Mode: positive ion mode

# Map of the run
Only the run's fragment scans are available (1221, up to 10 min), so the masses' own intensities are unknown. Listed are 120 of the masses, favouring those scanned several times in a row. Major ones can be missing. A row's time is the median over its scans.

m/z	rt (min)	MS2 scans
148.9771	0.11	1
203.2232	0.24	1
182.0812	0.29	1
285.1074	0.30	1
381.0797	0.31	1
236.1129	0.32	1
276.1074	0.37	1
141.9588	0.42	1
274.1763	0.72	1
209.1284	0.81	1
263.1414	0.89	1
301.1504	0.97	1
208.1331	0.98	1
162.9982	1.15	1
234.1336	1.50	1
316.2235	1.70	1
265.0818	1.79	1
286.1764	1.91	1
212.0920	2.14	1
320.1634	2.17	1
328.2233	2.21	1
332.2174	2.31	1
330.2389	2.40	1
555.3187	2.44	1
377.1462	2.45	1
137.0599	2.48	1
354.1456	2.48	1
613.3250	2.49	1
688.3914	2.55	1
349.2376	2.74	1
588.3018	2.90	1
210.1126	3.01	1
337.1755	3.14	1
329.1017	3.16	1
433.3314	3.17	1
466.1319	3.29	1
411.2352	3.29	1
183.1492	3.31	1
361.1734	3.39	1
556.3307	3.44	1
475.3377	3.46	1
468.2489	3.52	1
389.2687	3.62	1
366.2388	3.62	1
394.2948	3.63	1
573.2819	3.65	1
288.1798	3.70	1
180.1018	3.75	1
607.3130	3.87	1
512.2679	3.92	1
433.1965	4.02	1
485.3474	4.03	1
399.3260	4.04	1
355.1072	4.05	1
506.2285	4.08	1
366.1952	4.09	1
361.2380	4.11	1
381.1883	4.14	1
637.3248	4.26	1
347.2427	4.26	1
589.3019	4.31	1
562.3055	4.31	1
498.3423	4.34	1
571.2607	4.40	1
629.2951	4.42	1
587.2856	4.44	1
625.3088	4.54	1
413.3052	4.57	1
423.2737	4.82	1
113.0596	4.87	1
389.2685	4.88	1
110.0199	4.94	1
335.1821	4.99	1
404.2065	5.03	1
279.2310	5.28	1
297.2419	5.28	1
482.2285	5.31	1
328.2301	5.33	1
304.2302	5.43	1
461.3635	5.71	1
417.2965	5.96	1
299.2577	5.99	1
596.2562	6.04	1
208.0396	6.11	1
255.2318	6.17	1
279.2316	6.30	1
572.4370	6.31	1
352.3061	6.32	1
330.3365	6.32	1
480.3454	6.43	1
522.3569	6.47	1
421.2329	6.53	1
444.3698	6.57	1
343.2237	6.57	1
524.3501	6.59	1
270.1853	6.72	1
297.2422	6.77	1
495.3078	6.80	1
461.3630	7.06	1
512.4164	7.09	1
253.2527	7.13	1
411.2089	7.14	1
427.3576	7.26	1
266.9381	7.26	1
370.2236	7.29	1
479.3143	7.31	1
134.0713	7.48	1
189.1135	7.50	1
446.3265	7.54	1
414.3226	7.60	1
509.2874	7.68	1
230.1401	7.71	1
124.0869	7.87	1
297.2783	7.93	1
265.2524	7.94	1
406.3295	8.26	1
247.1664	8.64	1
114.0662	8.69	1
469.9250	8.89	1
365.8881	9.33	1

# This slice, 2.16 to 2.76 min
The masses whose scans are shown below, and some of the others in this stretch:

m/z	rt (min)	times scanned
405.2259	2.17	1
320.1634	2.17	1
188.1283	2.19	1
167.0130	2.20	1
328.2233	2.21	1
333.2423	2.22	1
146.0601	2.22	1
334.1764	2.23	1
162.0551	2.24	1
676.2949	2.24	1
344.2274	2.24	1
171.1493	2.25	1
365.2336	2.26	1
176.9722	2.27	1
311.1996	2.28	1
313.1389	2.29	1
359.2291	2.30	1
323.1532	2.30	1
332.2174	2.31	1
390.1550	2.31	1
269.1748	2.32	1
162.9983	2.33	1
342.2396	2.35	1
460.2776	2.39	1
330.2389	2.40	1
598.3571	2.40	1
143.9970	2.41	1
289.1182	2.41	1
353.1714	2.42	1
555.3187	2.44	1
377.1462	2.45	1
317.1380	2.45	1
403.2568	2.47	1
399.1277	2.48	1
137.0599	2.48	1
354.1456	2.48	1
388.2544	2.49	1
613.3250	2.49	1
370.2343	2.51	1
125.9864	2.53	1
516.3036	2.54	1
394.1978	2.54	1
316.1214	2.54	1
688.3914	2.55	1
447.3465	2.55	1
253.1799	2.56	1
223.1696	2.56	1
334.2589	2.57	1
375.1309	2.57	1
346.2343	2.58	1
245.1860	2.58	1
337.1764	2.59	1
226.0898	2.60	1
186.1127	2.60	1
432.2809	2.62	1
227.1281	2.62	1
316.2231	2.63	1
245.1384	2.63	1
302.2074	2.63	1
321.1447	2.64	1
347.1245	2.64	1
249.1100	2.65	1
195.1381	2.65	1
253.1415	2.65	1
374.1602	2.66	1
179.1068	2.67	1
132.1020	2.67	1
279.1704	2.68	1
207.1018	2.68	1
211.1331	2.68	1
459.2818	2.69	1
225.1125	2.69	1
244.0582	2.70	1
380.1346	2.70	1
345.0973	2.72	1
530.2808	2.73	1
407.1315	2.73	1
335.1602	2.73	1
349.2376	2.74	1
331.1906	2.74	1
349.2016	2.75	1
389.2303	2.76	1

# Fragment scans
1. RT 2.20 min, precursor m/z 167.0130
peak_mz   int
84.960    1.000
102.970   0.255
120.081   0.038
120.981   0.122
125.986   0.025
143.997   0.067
Reads as inorganic or metal-containing ion.

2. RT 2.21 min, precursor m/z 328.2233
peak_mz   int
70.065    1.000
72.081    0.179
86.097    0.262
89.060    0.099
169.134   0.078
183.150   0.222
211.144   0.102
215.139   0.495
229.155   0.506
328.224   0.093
Likely formula C16H29N3O4 ([M+H]+, ion C16H30N3O4+).
Possible structures for C16H29N3O4 [M+H]+ (probability):
Ile-Pro-Val, CCC(C)C(N)C(=O)N1CCCC1C(=O)NC(C(=O)O)C(C)C, p=28%
Leu-Pro-Val, CC(C)CC(N)C(=O)N1CCCC1C(=O)NC(C(=O)O)C(C)C, p=10%
CCC(C)C(NC(=O)C1CCCN1C(=O)C(N)C(C)C)C(=O)O, p=3%
something else, p=59%
Peak assignments:
328.224: precursor
229.155: C11H21N2O3+
215.139: C10H19N2O3+
211.144: C11H19N2O2+
183.150: C10H19N2O+
169.134: C9H17N2O+
86.097: C5H12N+
72.081: C4H10N+
70.065: C4H8N+

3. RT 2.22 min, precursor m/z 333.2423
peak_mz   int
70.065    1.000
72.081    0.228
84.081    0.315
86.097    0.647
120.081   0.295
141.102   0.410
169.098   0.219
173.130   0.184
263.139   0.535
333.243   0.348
Small ions: 141.102 C7H13N2O+, 120.081 C8H10N+, 86.097 C5H12N+, 84.081 C5H10N+, 72.081 C4H10N+, 70.065 C4H8N+.

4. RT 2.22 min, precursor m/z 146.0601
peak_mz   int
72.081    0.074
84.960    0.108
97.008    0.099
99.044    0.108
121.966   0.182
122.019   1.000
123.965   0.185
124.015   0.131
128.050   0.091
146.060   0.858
Best ion formula, uncertain: C9H8NO+. Some main peaks are unassigned, so the spectrum may be mixed.

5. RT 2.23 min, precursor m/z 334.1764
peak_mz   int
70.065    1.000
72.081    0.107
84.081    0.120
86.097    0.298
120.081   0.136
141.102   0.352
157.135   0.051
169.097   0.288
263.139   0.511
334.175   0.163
[M+H]+ of C17H23N3O4; probably Ala-Pro-Phe, CC(N)C(=O)N1CCCC1C(=O)NC(Cc1ccccc1)C(=O)O or a near isomer. Class: Polypeptides.
Peak assignments:
334.175: precursor
263.139: C14H19N2O3+
169.097: C8H13N2O2+
157.135: C8H17N2O+
141.102: C7H13N2O+
120.081: C8H10N+
86.097: C5H12N+
84.081: C5H10N+
72.081: C4H10N+
70.065: C4H8N+

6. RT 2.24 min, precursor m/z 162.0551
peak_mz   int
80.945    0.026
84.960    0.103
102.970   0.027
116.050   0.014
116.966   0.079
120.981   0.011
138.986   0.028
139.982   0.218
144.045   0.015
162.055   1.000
Probably not a sample metabolite as such: magnesium adduct ion, MgC3H12N3OS+.

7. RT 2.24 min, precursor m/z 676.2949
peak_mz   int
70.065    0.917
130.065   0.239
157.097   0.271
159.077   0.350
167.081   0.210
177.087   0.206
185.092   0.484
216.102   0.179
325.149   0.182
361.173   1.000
Likely formula C30H41N7O11 ([M+H]+, ion C30H42N7O11+). Class: Polypeptides.
Peak assignments:
361.173: C14H25N4O7+
325.149: C13H25O9+
216.102: C13H14NO2+
185.092: C8H13N2O3+
177.087: C6H13N2O4+
167.081: C8H11N2O2+
159.077: C6H11N2O3+
157.097: C7H13N2O2+
130.065: C9H8N+
70.065: C4H8N+

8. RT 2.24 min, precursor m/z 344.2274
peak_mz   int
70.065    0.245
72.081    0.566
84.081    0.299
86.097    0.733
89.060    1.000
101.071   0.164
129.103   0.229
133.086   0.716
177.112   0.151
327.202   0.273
Best ion formula, uncertain: C14H34NO8+.
Peak assignments:
327.202: C14H31O8+
177.112: C8H17O4+
133.086: C6H13O3+
89.060: C4H9O2+

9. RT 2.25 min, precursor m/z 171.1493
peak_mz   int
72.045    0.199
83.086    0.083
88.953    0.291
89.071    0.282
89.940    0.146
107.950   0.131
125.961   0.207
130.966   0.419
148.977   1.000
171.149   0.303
Best ion formula, uncertain: C9H19N2O+. Some main peaks are unassigned, so the spectrum may be mixed.

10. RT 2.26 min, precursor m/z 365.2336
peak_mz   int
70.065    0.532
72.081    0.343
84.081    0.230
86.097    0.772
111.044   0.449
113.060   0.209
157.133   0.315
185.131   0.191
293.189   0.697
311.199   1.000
Small ions: 113.060 C6H9O2+, 111.044 C6H7O2+, 86.097 C5H12N+, 84.081 C5H10N+, 72.081 C4H10N+, 70.065 C4H8N+. Formula candidates: C22H29N4O+, score 0.18.

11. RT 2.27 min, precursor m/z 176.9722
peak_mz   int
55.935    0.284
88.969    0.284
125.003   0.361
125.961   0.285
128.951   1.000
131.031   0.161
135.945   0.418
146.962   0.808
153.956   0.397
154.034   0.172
Reads as inorganic or metal-containing ion.

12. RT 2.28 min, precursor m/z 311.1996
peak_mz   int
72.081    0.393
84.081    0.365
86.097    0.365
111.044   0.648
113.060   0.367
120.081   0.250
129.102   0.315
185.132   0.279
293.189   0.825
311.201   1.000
Precursor loses H2O to 293.189. Small ions: 120.081 C8H10N+, 113.060 C6H9O2+, 111.044 C6H7O2+, 86.097 C5H12N+, 84.081 C5H10N+, 72.081 C4H10N+.

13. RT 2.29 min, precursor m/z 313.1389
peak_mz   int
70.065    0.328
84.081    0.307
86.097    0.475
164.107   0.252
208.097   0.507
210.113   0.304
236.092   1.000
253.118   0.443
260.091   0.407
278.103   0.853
Best ion formula, uncertain: C14H21N2O6+.
Peak assignments:
278.103: C14H16NO5+
260.091: C14H14NO4+
253.118: C12H17N2O4+
236.092: C12H14NO4+
210.113: C11H16NO3+
208.097: C11H14NO3+
164.107: C10H14NO+
86.097: C5H12N+
84.081: C5H10N+
70.065: C4H8N+

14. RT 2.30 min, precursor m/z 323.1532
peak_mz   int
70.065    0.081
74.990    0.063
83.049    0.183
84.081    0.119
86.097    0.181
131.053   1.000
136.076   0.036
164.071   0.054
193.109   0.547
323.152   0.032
Small ions: 86.097 C5H12N+, 84.081 C5H10N+, 83.049 C5H7O+, 70.065 C4H8N+. Formula candidates: C15H23N4O2S+, score 0.26.

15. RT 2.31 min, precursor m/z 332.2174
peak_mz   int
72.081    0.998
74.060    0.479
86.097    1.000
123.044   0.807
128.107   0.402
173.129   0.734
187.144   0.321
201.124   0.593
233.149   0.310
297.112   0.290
Likely formula C15H29N3O5 ([M+H]+, ion C15H30N3O5+).
Possible structures for C15H29N3O5 [M+H]+ (probability):
Leu-Thr-Val, CC(C)CC(N)C(=O)NC(C(=O)NC(C(=O)O)C(C)C)C(C)O, p=7%
Val-Thr-Leu, CC(C)CC(NC(=O)C(NC(=O)C(N)C(C)C)C(C)O)C(=O)O, p=7%
something else, p=86%
Peak assignments:
233.149: C10H21N2O4+
201.124: C9H17N2O3+
187.144: C9H19N2O2+
173.129: C8H17N2O2+
128.107: C7H14NO+
123.044: C7H7O2+
86.097: C5H12N+
74.060: C3H8NO+
72.081: C4H10N+

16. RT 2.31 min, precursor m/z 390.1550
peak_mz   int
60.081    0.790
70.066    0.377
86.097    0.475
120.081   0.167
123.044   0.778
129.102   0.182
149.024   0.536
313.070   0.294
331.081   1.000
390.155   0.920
Ion formula C20H24NO7+; adduct and structure open.
Peak assignments:
390.155: precursor
331.081: C17H15O7+
313.070: C17H13O6+
149.024: C8H5O3+
123.044: C7H7O2+
120.081: C8H10N+
86.097: C5H12N+
70.066: C4H8N+
60.081: C3H10N+

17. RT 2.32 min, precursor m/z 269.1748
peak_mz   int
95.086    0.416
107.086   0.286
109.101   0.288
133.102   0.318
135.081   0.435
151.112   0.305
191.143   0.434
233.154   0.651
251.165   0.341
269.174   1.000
Precursor loses H2O to 251.165, 2 H2O to 233.154. Small ions: 151.112 C10H15O+, 135.081 C9H11O+, 133.102 C10H13+, 109.101 C8H13+, 107.086 C8H11+, 95.086 C7H11+.

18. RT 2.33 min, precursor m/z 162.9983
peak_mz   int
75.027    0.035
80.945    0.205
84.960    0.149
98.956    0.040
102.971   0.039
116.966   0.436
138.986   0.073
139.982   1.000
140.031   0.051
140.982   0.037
Reads as inorganic or metal-containing ion.

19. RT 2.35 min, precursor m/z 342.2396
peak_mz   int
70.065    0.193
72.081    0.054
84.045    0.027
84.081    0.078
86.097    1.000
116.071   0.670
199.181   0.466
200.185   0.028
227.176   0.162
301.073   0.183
[M+H]+ of C17H31N3O4; a weak lead is Ile-Ile-Pro, CCC(C)C(N)C(=O)NC(C(=O)N1CCCC1C(=O)O)C(C)CC or something close to it. Class: Carboxylic acids and derivatives.
Possible structures for C17H31N3O4 [M+H]+ (probability):
Ile-Ile-Pro, CCC(C)C(N)C(=O)NC(C(=O)N1CCCC1C(=O)O)C(C)CC, p=25%
Ile-Leu-Pro, CCC(C)C(N)C(=O)NC(CC(C)C)C(=O)N1CCCC1C(=O)O, p=8%
Leu-Ile-Pro, CCC(C)C(NC(=O)C(N)CC(C)C)C(=O)N1CCCC1C(=O)O, p=5%
Leu-Leu-Pro, CC(C)CC(N)C(=O)NC(CC(C)C)C(=O)N1CCCC1C(=O)O, p=5%
something else, p=57%
Peak assignments:
227.176: C12H23N2O2+
199.181: C11H23N2O+
116.071: C5H10NO2+
86.097: C5H12N+
84.081: C5H10N+
72.081: C4H10N+
70.065: C4H8N+

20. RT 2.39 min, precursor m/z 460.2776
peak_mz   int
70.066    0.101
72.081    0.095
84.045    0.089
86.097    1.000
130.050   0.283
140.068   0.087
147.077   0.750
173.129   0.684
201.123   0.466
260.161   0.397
Likely formula C20H37N5O7 ([M+H]+, ion C20H38N5O7+).
Peak assignments:
260.161: C11H22N3O4+
201.123: C9H17N2O3+
173.129: C8H17N2O2+
147.077: C5H11N2O3+
130.050: C5H8NO3+
86.097: C5H12N+
84.045: C4H6NO+
72.081: C4H10N+
70.066: C4H8N+

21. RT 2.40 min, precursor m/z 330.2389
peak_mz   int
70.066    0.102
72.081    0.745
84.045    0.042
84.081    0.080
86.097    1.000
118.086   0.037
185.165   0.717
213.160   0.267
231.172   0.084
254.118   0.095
Likely formula C16H31N3O4 ([M+H]+, ion C16H32N3O4+). Class: Polypeptides.
Possible structures for C16H31N3O4 [M+H]+ (probability):
Leu-Val-Val, CC(C)CC(N)C(=O)NC(C(=O)NC(C(=O)O)C(C)C)C(C)C, p=11%
Ile-Val-Val, CCC(C)C(N)C(=O)NC(C(=O)NC(C(=O)O)C(C)C)C(C)C, p=5%
Val-Ile-Val, CCC(C)C(NC(=O)C(N)C(C)C)C(=O)NC(C(=O)O)C(C)C, p=5%
Val-Leu-Val, CC(C)CC(NC(=O)C(N)C(C)C)C(=O)NC(C(=O)O)C(C)C, p=3%
something else, p=76%
Peak assignments:
231.172: C11H23N2O3+
213.160: C11H21N2O2+
185.165: C10H21N2O+
86.097: C5H12N+
84.081: C5H10N+
84.045: C4H6NO+
72.081: C4H10N+
70.066: C4H8N+

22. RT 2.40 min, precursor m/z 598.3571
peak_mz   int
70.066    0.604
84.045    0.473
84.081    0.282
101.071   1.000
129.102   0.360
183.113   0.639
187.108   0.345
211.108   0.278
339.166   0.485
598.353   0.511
Likely formula C27H47N7O8 ([M+H]+, ion C27H48N7O8+). Class: Polypeptides.
Peak assignments:
598.353: precursor
339.166: C15H23N4O5+
211.108: C10H15N2O3+
187.108: C8H15N2O3+
183.113: C9H15N2O2+
129.102: C6H13N2O+
101.071: C4H9N2O+
84.081: C5H10N+
84.045: C4H6NO+
70.066: C4H8N+

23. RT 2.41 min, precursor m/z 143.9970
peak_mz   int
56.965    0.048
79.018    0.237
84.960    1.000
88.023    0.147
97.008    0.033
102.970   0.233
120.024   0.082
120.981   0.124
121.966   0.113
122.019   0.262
Reads as inorganic or metal-containing ion. A better scan would help confirm this.

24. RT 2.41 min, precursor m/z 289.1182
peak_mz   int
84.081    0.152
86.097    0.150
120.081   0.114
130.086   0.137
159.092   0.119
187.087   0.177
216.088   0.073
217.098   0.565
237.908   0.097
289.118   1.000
Ion formula C15H17N2O4+; adduct and structure open.
Peak assignments:
289.118: precursor
217.098: C12H13N2O2+
187.087: C11H11N2O+
159.092: C10H11N2+
130.086: C6H12NO2+
120.081: C8H10N+
86.097: C5H12N+
84.081: C5H10N+

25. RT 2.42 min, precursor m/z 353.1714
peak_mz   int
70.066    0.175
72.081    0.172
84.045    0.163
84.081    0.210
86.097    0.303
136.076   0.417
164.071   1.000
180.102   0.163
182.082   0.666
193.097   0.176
Small ions: 136.076 C8H10NO+, 86.097 C5H12N+, 84.081 C5H10N+, 84.045 C4H6NO+, 72.081 C4H10N+, 70.066 C4H8N+. Formula candidates: C17H25N2O6+, score 0.35.

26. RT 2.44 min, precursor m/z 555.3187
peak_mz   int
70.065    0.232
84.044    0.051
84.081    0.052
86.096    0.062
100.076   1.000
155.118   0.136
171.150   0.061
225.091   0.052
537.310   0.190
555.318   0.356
Likely formula C30H42N4O6 ([M+H]+, ion C30H43N4O6+). A better scan would help confirm this.
Peak assignments:
555.318: precursor
537.310: C30H41N4O5+
225.091: C15H13O2+
171.150: C9H19N2O+
155.118: C8H15N2O+
100.076: C5H10NO+
86.096: C5H12N+
84.081: C5H10N+
84.044: C4H6NO+
70.065: C4H8N+

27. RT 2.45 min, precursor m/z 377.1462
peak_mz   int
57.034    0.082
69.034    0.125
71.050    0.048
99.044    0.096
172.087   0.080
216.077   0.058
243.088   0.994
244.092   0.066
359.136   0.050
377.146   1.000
[M+H]+, C17H20N4O6, Cc1cc2nc3c(O)nc(=O)nc-3n(CC(O)C(O)C(O)CO)c2cc1C, Riboflavin [level 2]. Class: Organoheterocyclic compounds / Pteridines and derivatives.
Peak assignments:
377.146: precursor
359.136: C17H19N4O5+
243.088: C12H11N4O2+
216.077: C11H10N3O2+
172.087: C10H10N3+
99.044: C5H7O2+
71.050: C4H7O+
69.034: C4H5O+
57.034: C3H5O+

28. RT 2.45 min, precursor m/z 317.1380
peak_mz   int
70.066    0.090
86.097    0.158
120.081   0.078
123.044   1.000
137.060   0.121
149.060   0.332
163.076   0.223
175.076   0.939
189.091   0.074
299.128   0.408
Precursor loses H2O to 299.128. Formula candidates: C12H22N4O4P+, score 0.64. The first would be C12H21N4O4P as [M+H]+. If C12H22N4O4P+: fragments: 299.128 C12H20N4O3P+, 120.081 C8H10N+, 86.097 C5H12N+, 70.066 C4H8N+.

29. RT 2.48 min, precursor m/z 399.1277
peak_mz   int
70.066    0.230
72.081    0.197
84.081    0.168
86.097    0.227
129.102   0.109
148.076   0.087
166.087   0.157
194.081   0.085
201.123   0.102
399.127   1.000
Comes out with scan 27, and the two masses fit one molecule, C17H20N4O6, as [M+H]+ there and [M+Na]+ here. Likely Riboflavin, Cc1cc2nc3c(=O)[nH]c(=O)nc-3n(CC(O)C(O)C(O)CO)c2cc1C (C17H20N4O6, [M+Na]+). A better scan would help confirm this.
Possible structures for C17H20N4O6 [M+Na]+ (probability):
Riboflavin, Cc1cc2nc3c(=O)[nH]c(=O)nc-3n(CC(O)C(O)C(O)CO)c2cc1C, p=77%
something else, p=23%
Peak assignments:
399.127: precursor
201.123: C9H17N2O3+
194.081: C10H12NO3+
166.087: C9H12NO2+
148.076: C9H10NO+
129.102: C6H13N2O+
86.097: C5H12N+
84.081: C5H10N+
72.081: C4H10N+
70.066: C4H8N+

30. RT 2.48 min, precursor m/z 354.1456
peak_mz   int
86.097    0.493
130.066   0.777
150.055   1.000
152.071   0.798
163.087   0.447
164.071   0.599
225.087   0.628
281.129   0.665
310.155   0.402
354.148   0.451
Tentatively Cc1ncc(CO)c(C2NC(C(=O)O)Cc3c2[nH]c2ccccc32)c1O (C19H19N3O4, [M+H]+).
Possible structures for C19H19N3O4 [M+H]+ (probability):
Cc1ncc(CO)c(C2NC(C(=O)O)Cc3c2[nH]c2ccccc32)c1O, p=51%
something else, p=49%
Peak assignments:
354.148: precursor
310.155: C18H20N3O2+
281.129: C17H17N2O2+
225.087: C10H13N2O4+
164.071: C9H10NO2+
163.087: C9H11N2O+
152.071: C8H10NO2+
150.055: C8H8NO2+
130.066: C9H8N+
86.097: C5H12N+

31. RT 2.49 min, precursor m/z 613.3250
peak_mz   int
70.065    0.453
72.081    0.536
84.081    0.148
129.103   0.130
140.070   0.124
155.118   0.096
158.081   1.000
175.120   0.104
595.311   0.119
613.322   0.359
Best ion formula, uncertain: C30H50N2O9P+. Another ion of the same compound would help confirm this.
Peak assignments:
613.322: precursor
158.081: C7H12NO3+
155.118: C8H15N2O+
140.070: C7H10NO2+
129.103: C6H13N2O+
84.081: C5H10N+
72.081: C4H10N+
70.065: C4H8N+

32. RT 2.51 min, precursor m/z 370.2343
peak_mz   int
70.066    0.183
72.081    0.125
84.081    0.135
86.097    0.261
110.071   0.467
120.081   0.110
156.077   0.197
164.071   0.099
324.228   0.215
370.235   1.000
Best ion formula, uncertain: C18H32N3O5+. A better scan would help confirm this.
Peak assignments:
370.235: precursor
324.228: C17H30N3O3+
164.071: C9H10NO2+
156.077: C6H10N3O2+
120.081: C8H10N+
110.071: C5H8N3+
86.097: C5H12N+
84.081: C5H10N+
72.081: C4H10N+
70.066: C4H8N+

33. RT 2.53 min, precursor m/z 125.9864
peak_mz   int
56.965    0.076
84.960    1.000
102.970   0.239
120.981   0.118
Probably not a sample metabolite as such: calcium adduct ion, CaC3H4NO2+.

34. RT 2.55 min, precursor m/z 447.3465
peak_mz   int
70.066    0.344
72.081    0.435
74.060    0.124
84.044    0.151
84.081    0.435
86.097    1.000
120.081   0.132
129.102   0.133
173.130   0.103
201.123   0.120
Small ions: 120.081 C8H10N+, 86.097 C5H12N+, 84.081 C5H10N+, 84.044 C4H6NO+, 74.060 C3H8NO+, 72.081 C4H10N+, 70.066 C4H8N+.

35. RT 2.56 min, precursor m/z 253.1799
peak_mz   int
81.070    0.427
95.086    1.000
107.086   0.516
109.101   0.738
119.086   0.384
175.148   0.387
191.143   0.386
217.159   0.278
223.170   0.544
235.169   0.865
Likely formula C15H24O3 ([M+H]+, ion C15H25O3+).
Peak assignments:
235.169: C15H23O2+
223.170: C14H23O2+
217.159: C15H21O+
191.143: C13H19O+
175.148: C13H19+
119.086: C9H11+
109.101: C8H13+
107.086: C8H11+
95.086: C7H11+
81.070: C6H9+

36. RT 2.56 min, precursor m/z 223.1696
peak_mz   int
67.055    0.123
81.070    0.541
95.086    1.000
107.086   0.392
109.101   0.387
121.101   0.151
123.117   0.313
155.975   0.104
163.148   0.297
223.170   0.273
Ion formula C14H23O2+; adduct and structure open.
Peak assignments:
223.170: precursor
163.148: C12H19+
123.117: C9H15+
121.101: C9H13+
109.101: C8H13+
107.086: C8H11+
95.086: C7H11+
81.070: C6H9+
67.055: C5H7+

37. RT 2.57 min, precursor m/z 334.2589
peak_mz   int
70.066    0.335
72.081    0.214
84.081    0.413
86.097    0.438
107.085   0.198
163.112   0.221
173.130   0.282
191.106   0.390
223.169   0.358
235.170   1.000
Best ion formula, uncertain: C17H36NO5+.
Peak assignments:
235.170: C15H23O2+
223.169: C14H23O2+
163.112: C11H15O+
107.085: C8H11+
86.097: C5H12N+
84.081: C5H10N+
72.081: C4H10N+
70.066: C4H8N+

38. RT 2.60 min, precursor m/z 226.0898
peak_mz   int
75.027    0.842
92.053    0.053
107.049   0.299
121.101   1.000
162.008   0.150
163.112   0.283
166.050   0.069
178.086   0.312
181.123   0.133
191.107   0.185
Likely formula C11H15NO2S ([M+H]+, ion C11H16NO2S+).
Peak assignments:
178.086: C10H12NO2+
163.112: C11H15O+
121.101: C9H13+
107.049: C7H7O+
92.053: C3H10NS+
75.027: C3H7S+

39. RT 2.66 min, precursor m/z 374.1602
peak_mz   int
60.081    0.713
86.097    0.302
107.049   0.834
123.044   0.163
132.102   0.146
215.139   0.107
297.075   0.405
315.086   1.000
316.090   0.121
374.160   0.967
Likely formula C20H23NO6 ([M+H]+, ion C20H24NO6+).
Peak assignments:
374.160: precursor
315.086: C17H15O6+
297.075: C17H13O5+
132.102: C6H14NO2+
123.044: C7H7O2+
107.049: C7H7O+
86.097: C5H12N+
60.081: C3H10N+

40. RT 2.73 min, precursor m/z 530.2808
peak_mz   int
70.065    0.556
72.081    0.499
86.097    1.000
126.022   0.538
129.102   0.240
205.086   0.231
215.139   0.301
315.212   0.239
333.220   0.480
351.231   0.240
Small ions: 129.102 C6H13N2O+, 86.097 C5H12N+, 72.081 C4H10N+, 70.065 C4H8N+.

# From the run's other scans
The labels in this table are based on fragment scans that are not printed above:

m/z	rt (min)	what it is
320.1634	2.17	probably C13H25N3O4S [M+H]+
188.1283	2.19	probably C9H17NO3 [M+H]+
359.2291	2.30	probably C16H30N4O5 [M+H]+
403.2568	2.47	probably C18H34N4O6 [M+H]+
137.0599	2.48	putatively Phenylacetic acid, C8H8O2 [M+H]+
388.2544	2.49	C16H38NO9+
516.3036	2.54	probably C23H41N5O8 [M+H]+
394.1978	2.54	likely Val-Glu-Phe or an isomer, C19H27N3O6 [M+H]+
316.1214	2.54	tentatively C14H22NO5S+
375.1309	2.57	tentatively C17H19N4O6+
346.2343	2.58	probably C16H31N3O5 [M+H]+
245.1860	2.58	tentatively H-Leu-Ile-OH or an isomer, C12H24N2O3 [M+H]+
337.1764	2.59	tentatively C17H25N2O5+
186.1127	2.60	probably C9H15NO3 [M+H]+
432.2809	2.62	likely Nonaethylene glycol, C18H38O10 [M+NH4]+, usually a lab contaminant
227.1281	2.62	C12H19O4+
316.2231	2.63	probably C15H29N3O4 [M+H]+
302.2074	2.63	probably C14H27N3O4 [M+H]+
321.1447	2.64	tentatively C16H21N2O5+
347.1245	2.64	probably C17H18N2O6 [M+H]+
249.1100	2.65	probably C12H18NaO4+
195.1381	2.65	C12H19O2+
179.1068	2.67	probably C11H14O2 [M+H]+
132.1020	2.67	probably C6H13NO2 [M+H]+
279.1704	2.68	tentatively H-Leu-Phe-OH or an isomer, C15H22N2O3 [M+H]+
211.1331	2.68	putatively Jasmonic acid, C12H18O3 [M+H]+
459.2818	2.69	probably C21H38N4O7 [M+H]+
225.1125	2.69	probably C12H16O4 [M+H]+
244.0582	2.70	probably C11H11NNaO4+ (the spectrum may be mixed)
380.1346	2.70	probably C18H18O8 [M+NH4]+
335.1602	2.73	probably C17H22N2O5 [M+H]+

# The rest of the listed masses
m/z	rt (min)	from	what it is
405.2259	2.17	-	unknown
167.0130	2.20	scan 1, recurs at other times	probably an inorganic or metal-containing ion (perhaps background, or a peak's tail)
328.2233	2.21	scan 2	probably C16H29N3O4 [M+H]+
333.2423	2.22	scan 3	unknown
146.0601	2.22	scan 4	tentatively C9H8NO+ (the spectrum may be mixed)
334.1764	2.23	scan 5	likely Ala-Pro-Phe or an isomer, C17H23N3O4 [M+H]+
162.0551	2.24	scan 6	probably a magnesium adduct ion
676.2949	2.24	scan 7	probably C30H41N7O11 [M+H]+
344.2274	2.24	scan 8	tentatively C14H34NO8+
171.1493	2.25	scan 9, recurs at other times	tentatively C9H19N2O+ (the spectrum may be mixed) (perhaps background, or a peak's tail)
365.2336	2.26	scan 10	unknown
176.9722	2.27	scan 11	probably an inorganic or metal-containing ion
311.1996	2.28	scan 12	unknown
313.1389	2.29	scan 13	tentatively C14H21N2O6+
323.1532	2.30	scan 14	unknown
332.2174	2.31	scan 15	probably C15H29N3O5 [M+H]+
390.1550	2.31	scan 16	C20H24NO7+
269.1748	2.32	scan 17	unknown
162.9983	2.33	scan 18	probably an inorganic or metal-containing ion
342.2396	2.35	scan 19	tentatively Ile-Ile-Pro or an isomer, C17H31N3O4 [M+H]+
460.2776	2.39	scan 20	probably C20H37N5O7 [M+H]+
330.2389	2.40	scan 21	probably C16H31N3O4 [M+H]+
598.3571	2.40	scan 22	probably C27H47N7O8 [M+H]+
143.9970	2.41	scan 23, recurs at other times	probably an inorganic or metal-containing ion (perhaps background, or a peak's tail)
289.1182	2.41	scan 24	C15H17N2O4+
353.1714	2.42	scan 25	unknown
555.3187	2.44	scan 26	probably C30H42N4O6 [M+H]+
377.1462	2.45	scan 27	putatively Riboflavin, C17H20N4O6 [M+H]+
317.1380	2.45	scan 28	unknown
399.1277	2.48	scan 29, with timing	probably [M+Na]+ of the molecule that gives 377.1462 (putatively Riboflavin)
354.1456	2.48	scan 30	tentatively Cc1ncc(CO)c(C2NC(C(=O)O)Cc3c2[nH]c2ccccc32)c1O, C19H19N3O4 [M+H]+
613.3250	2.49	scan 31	tentatively C30H50N2O9P+
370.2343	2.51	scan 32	tentatively C18H32N3O5+
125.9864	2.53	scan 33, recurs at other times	probably a calcium adduct ion (perhaps background, or a peak's tail)
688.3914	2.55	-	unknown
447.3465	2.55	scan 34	unknown
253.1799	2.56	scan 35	probably C15H24O3 [M+H]+
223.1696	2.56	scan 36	C14H23O2+
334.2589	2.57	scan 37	tentatively C17H36NO5+
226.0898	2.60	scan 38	probably C11H15NO2S [M+H]+
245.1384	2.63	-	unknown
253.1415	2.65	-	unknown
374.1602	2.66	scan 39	probably C20H23NO6 [M+H]+
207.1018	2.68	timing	probably [M+H-H2O]+ of the molecule that gives 225.1125 (C12H16O4)
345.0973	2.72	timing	probably [M+H-H2O]+ of the molecule that gives 380.1346 (C18H18O8)
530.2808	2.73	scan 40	unknown
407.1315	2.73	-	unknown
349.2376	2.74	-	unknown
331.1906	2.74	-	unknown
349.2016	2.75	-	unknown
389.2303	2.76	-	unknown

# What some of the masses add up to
- At 2.45 min, 2 masses probably come from one molecule, putatively Riboflavin (C17H20N4O6): 377.1462 [M+H]+ and 399.1277 [M+Na]+.
- At 2.69 min, 2 masses probably come from one molecule, C12H16O4: 225.1125 [M+H]+ and 207.1018 [M+H-H2O]+.
- At 2.70 min, 2 masses probably come from one molecule, C18H18O8: 380.1346 [M+NH4]+ and 345.0973 [M+H-H2O]+.